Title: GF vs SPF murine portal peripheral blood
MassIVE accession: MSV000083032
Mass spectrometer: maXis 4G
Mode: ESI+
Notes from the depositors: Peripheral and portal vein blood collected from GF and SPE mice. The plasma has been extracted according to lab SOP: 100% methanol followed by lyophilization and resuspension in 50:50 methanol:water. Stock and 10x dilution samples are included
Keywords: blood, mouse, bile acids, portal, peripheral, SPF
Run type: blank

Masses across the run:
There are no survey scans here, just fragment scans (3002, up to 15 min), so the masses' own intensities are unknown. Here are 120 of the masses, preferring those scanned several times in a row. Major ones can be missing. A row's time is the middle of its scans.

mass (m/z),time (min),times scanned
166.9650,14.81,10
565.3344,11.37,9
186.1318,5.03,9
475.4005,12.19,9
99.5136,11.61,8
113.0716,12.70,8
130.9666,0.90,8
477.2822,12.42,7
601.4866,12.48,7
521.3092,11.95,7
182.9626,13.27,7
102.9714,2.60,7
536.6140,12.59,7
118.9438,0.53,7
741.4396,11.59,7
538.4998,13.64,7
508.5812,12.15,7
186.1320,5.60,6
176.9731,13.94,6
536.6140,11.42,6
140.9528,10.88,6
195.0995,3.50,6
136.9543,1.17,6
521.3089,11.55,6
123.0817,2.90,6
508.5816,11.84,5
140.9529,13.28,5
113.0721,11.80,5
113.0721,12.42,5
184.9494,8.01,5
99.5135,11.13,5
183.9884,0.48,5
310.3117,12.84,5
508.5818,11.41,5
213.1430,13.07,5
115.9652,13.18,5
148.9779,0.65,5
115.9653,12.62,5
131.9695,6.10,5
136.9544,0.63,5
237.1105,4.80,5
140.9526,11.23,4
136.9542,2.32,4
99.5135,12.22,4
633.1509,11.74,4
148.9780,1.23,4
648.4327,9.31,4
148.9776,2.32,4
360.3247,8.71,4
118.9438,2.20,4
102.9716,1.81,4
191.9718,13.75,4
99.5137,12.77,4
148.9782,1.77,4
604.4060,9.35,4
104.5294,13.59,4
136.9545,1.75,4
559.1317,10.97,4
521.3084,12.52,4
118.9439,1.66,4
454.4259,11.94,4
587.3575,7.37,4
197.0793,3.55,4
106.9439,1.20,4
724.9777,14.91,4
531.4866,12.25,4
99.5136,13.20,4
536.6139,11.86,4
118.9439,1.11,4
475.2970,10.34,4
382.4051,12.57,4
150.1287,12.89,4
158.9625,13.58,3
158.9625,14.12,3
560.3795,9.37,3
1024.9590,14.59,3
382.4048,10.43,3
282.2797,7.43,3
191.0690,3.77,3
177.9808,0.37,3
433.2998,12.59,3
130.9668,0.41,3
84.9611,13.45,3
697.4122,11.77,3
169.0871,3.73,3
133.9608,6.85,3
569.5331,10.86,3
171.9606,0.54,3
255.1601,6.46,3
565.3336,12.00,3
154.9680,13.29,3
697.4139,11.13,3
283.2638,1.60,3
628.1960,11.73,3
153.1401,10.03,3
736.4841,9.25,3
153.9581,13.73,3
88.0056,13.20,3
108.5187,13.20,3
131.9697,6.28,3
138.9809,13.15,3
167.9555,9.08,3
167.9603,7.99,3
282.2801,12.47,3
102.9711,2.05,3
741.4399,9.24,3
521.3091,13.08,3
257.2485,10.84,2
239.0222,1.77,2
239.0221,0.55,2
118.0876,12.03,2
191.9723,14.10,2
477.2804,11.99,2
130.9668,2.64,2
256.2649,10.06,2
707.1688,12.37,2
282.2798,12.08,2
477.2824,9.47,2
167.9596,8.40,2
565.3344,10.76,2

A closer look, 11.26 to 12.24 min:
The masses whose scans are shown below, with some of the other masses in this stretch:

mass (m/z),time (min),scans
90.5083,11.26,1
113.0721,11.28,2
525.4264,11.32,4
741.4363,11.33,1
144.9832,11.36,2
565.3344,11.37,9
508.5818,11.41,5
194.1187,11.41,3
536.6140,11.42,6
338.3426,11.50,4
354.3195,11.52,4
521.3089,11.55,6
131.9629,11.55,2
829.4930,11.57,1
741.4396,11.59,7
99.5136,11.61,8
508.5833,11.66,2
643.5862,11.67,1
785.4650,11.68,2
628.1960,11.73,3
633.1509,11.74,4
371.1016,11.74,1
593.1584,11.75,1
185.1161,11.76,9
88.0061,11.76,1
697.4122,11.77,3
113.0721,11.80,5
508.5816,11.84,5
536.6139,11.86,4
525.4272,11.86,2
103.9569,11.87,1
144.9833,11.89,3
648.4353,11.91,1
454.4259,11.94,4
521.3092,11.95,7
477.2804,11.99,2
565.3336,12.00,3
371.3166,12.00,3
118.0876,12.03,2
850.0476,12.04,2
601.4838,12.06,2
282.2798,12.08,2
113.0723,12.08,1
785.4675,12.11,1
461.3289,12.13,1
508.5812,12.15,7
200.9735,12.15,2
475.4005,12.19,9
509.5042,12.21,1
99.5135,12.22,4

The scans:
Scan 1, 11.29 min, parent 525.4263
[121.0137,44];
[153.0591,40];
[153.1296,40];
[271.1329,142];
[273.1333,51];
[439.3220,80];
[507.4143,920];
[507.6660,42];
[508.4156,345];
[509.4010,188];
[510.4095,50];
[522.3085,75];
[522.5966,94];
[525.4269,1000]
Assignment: Ion formula probably C30H57N2O5+. A better scan would help confirm this.

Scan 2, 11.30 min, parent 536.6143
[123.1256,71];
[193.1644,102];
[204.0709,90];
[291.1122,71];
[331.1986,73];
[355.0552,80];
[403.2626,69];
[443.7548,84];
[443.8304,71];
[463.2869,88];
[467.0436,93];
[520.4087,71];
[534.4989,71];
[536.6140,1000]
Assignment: Ion formula probably C37H78N+. A better scan would help confirm this.

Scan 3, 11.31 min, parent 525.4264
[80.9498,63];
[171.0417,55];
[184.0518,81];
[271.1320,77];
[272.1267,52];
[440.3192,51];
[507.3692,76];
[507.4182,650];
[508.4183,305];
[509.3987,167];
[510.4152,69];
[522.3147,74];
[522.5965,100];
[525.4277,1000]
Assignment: Ion formula probably C30H57N2O5+.
Assigned peaks:
- 525.4277: precursor
- 509.3987: C29H53N2O5+ (CH4 lost)
- 507.4182: C30H55N2O4+ (H2O lost)
- 271.1320: C12H19N2O5+
- 171.0417: C6H7N2O4+

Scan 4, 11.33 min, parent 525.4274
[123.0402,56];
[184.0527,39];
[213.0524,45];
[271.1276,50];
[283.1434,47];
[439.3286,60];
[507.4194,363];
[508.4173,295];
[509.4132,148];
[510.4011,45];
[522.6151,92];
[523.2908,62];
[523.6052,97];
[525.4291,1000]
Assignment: Ion formula probably C30H57N2O5+. A better scan would help confirm this.

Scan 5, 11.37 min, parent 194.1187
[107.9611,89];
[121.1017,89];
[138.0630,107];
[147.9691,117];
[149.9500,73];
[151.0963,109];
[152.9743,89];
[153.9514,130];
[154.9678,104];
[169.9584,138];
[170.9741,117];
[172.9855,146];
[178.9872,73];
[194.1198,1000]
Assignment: No confident formula. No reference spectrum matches.

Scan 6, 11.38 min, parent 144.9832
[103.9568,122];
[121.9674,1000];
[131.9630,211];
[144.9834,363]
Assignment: Reads as chromium adduct ion (CrC2H7NO3+). A better scan would help confirm this.

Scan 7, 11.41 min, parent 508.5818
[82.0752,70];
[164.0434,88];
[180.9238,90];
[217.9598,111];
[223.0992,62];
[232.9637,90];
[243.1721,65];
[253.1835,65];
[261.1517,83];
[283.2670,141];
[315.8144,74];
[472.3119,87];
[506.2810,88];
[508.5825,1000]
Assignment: Ion formula probably C35H74N+.

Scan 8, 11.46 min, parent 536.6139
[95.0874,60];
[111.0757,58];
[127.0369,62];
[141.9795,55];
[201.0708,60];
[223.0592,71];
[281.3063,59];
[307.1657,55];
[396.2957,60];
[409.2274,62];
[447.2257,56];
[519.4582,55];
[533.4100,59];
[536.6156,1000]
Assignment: Ion formula probably C37H78N+. A better scan would help confirm this.

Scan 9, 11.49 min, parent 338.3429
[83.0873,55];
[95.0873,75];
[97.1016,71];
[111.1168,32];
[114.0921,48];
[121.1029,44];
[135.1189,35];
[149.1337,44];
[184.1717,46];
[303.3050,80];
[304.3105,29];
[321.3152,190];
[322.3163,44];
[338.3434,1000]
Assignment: The ion is C22H44NO+. A better scan would help confirm this.

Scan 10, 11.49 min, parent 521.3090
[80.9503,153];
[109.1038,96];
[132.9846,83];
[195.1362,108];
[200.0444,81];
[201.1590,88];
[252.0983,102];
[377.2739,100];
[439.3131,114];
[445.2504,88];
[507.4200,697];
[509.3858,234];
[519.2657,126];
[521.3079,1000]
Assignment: No confident formula. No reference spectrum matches.

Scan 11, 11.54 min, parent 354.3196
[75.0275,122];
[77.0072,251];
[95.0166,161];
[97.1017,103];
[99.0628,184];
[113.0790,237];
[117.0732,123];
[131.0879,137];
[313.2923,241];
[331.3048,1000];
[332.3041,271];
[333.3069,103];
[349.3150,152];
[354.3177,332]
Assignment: No confident formula. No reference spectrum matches.

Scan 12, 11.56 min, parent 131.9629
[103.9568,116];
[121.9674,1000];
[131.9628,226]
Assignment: Likely inorganic or metal-containing ion.

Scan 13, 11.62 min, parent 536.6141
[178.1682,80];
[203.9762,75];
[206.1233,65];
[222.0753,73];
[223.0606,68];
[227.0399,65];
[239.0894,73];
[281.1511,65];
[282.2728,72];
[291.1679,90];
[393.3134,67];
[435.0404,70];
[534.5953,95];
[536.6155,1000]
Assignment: Ion formula probably C37H78N+.

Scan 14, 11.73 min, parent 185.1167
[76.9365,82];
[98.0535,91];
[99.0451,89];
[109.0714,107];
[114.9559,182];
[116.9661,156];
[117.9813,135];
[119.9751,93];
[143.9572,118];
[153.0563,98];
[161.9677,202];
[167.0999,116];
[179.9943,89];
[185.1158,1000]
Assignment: No confident formula. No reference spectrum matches.

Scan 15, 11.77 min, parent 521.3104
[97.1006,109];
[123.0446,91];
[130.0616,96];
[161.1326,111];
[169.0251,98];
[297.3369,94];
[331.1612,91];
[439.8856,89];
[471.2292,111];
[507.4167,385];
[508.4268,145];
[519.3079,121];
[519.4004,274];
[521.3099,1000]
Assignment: No confident formula. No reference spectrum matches.

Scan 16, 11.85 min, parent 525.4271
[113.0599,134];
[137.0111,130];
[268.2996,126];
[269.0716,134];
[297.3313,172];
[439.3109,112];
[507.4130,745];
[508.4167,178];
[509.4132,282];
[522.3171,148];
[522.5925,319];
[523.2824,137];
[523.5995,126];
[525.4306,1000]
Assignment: No confident formula. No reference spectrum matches.

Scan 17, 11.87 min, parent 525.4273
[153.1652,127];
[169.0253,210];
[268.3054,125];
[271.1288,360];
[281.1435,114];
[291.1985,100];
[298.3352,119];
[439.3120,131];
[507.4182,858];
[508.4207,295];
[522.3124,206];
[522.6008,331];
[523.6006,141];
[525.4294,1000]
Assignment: Ion formula probably C30H57N2O5+.

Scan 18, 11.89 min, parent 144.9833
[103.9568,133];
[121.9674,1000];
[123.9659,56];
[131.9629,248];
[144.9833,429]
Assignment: Ion formula probably C5H2N2NaS+. The call may need more than this one scan. Much of the strong signal is not assigned to this ion.

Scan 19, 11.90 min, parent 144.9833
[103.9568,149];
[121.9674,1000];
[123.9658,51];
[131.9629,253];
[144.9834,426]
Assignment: Ion formula probably C5H2N2NaS+. The call may need more than this one scan. Much of the strong signal is not assigned to this ion.

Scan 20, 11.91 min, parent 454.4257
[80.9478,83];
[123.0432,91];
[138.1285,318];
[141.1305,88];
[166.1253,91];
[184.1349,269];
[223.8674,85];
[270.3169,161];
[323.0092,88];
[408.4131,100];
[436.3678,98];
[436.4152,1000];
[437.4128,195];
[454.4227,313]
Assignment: Ion formula probably C28H56NO3+.
Assigned peaks:
- 436.4152: C28H54NO2+ (H2O lost)
- 270.3169: C18H40N+
- 184.1349: C10H18NO2+
- 138.1285: C9H16N+

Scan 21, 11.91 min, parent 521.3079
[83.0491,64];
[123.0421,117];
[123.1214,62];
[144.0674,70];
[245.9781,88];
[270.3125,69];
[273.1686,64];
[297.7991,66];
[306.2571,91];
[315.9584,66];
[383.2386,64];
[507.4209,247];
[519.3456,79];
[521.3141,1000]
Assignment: No confident formula. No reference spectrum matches.

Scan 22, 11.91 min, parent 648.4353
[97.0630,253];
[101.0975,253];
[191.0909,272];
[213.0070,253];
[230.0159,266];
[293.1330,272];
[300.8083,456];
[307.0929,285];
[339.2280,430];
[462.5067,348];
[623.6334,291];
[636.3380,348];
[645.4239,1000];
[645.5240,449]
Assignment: No confident formula. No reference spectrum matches.

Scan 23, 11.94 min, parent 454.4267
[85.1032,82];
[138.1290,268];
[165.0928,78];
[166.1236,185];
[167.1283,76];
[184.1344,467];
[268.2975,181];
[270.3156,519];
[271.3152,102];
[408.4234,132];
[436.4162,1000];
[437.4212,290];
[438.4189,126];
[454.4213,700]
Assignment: Mass differences fit CH2O2 to 408.4234. Tentative formulas, best first: C28H56NO3+ 0.96. If right, neutral C28H55NO3, [M+H]+. If C28H56NO3+: assigned ions: 436.4162 C28H54NO2+, 408.4234 C27H54NO+, 270.3156 C18H40N+, 184.1344 C10H18NO2+, 166.1236 C10H16NO+, 165.0928 C10H13O2+, 138.1290 C9H16N+. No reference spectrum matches.

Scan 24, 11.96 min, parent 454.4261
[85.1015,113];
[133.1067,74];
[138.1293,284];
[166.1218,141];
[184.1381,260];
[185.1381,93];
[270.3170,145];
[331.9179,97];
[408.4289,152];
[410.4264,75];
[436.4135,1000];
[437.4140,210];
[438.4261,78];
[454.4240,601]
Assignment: No confident formula. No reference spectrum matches.

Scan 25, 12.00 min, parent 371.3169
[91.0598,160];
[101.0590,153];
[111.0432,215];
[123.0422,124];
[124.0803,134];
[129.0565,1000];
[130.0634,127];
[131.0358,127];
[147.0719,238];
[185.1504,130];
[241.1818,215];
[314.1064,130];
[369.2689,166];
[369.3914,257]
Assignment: Ion formula probably C22H43O4+. A better scan would help confirm this. Much of the strong signal is not assigned to this ion.

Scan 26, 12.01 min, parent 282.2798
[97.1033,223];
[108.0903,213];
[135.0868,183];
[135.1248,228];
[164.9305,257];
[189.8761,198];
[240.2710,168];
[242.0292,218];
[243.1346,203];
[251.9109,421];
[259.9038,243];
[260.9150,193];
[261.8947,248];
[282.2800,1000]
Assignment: Ion formula probably C18H36NO+. A better scan would help confirm this. Much of the strong signal is not assigned to this ion.

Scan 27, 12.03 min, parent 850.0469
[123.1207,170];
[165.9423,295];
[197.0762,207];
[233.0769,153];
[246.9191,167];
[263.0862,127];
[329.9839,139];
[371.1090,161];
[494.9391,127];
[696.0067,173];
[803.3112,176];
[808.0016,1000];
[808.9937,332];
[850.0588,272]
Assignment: Mass differences fit C3H6 to 808.0016. No confident formula. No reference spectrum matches.

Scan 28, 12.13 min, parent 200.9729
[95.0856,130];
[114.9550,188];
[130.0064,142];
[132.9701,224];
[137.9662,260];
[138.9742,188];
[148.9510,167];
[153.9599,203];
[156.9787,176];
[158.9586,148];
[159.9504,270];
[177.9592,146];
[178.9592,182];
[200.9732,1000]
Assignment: Likely inorganic or metal-containing ion.

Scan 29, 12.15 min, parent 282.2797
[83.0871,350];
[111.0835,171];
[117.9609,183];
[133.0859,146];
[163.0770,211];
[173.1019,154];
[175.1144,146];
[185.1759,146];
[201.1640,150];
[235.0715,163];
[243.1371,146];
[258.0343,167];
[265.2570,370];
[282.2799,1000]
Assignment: Ion formula probably C18H36NO+. Much of the strong signal is not assigned to this ion.

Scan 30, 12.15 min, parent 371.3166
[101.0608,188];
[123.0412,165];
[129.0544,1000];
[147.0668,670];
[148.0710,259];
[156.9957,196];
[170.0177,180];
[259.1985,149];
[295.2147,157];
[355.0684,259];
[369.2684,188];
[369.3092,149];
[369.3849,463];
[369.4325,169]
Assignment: Ion formula probably C22H43O4+. Much of the strong signal is not assigned to this ion.

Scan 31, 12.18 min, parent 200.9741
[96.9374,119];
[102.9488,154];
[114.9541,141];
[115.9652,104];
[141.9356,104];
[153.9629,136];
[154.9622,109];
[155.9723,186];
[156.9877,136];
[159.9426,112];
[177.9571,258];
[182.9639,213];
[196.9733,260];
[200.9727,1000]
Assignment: Likely inorganic or metal-containing ion.

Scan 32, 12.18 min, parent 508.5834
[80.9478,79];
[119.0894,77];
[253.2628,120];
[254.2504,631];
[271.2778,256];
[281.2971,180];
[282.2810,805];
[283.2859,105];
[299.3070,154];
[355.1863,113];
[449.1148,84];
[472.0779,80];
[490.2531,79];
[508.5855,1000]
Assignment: No confident formula. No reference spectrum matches.

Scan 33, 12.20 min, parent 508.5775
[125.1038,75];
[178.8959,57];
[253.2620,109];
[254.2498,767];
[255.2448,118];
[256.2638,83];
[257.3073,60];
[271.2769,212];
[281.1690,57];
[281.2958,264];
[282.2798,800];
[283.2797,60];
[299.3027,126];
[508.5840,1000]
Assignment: No confident formula. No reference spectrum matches.

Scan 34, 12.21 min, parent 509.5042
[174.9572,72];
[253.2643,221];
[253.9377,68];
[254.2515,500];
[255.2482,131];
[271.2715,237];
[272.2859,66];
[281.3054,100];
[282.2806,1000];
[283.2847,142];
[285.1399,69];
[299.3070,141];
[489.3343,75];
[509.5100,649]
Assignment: Ion formula probably C32H65N2O2+. Likely class: Fatty Acyls.
Possible structures for C32H64N2O2 [M+H]+ (probability):
- 13% N-[2-(tetradecanoylamino)ethyl]hexadecanamide, CCCCCCCCCCCCCCCC(=O)NCCNC(=O)CCCCCCCCCCCCC
- 5% N-[4-(tetradecanoylamino)butyl]tetradecanamide, CCCCCCCCCCCCCC(=O)NCCCCNC(=O)CCCCCCCCCCCCC
- 82% not listed
Assigned peaks:
- 509.5100: precursor
- 299.3070: C18H39N2O+
- 282.2806: C18H36NO+
- 253.2643: C16H33N2+

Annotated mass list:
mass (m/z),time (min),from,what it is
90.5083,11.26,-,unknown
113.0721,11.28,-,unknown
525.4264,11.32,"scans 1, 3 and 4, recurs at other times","tentatively C30H57N2O5+ (perhaps background, or a peak's tail)"
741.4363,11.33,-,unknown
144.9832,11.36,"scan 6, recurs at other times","probably a chromium adduct ion (perhaps background, or a peak's tail)"
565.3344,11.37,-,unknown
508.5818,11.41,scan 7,tentatively C35H74N+
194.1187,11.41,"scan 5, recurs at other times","unknown (perhaps background, or a peak's tail)"
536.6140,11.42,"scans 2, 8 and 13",tentatively C37H78N+
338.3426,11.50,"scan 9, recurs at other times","probably C22H44NO+ (perhaps background, or a peak's tail)"
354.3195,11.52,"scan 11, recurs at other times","unknown (perhaps background, or a peak's tail)"
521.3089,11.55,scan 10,unknown
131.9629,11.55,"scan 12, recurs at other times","probably an inorganic or metal-containing ion (perhaps background, or a peak's tail)"
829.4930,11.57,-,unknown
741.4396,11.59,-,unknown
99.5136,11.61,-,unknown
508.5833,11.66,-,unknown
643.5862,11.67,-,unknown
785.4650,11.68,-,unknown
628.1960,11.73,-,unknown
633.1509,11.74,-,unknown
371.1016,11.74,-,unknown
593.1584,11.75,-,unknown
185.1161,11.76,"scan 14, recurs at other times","unknown (perhaps background, or a peak's tail)"
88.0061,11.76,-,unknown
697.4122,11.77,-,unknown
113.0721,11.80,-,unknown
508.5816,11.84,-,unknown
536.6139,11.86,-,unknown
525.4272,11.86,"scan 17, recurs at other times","tentatively C30H57N2O5+ (perhaps background, or a peak's tail)"
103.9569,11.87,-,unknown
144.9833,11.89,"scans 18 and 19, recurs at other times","tentatively C5H2N2NaS+ (the spectrum may be mixed) (perhaps background, or a peak's tail)"
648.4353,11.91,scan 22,unknown
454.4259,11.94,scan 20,tentatively C28H56NO3+
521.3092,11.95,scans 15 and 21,unknown
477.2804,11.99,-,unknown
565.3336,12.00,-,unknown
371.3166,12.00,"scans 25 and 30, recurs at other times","tentatively C22H43O4+ (the spectrum may be mixed) (perhaps background, or a peak's tail)"
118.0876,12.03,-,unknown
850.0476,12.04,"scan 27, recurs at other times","unknown (perhaps background, or a peak's tail)"
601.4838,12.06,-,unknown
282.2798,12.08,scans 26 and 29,tentatively C18H36NO+ (the spectrum may be mixed)
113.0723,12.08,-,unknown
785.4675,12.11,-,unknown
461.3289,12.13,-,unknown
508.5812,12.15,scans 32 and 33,unknown
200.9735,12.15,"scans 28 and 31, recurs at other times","probably an inorganic or metal-containing ion (perhaps background, or a peak's tail)"
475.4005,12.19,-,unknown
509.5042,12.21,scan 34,tentatively C32H65N2O2+
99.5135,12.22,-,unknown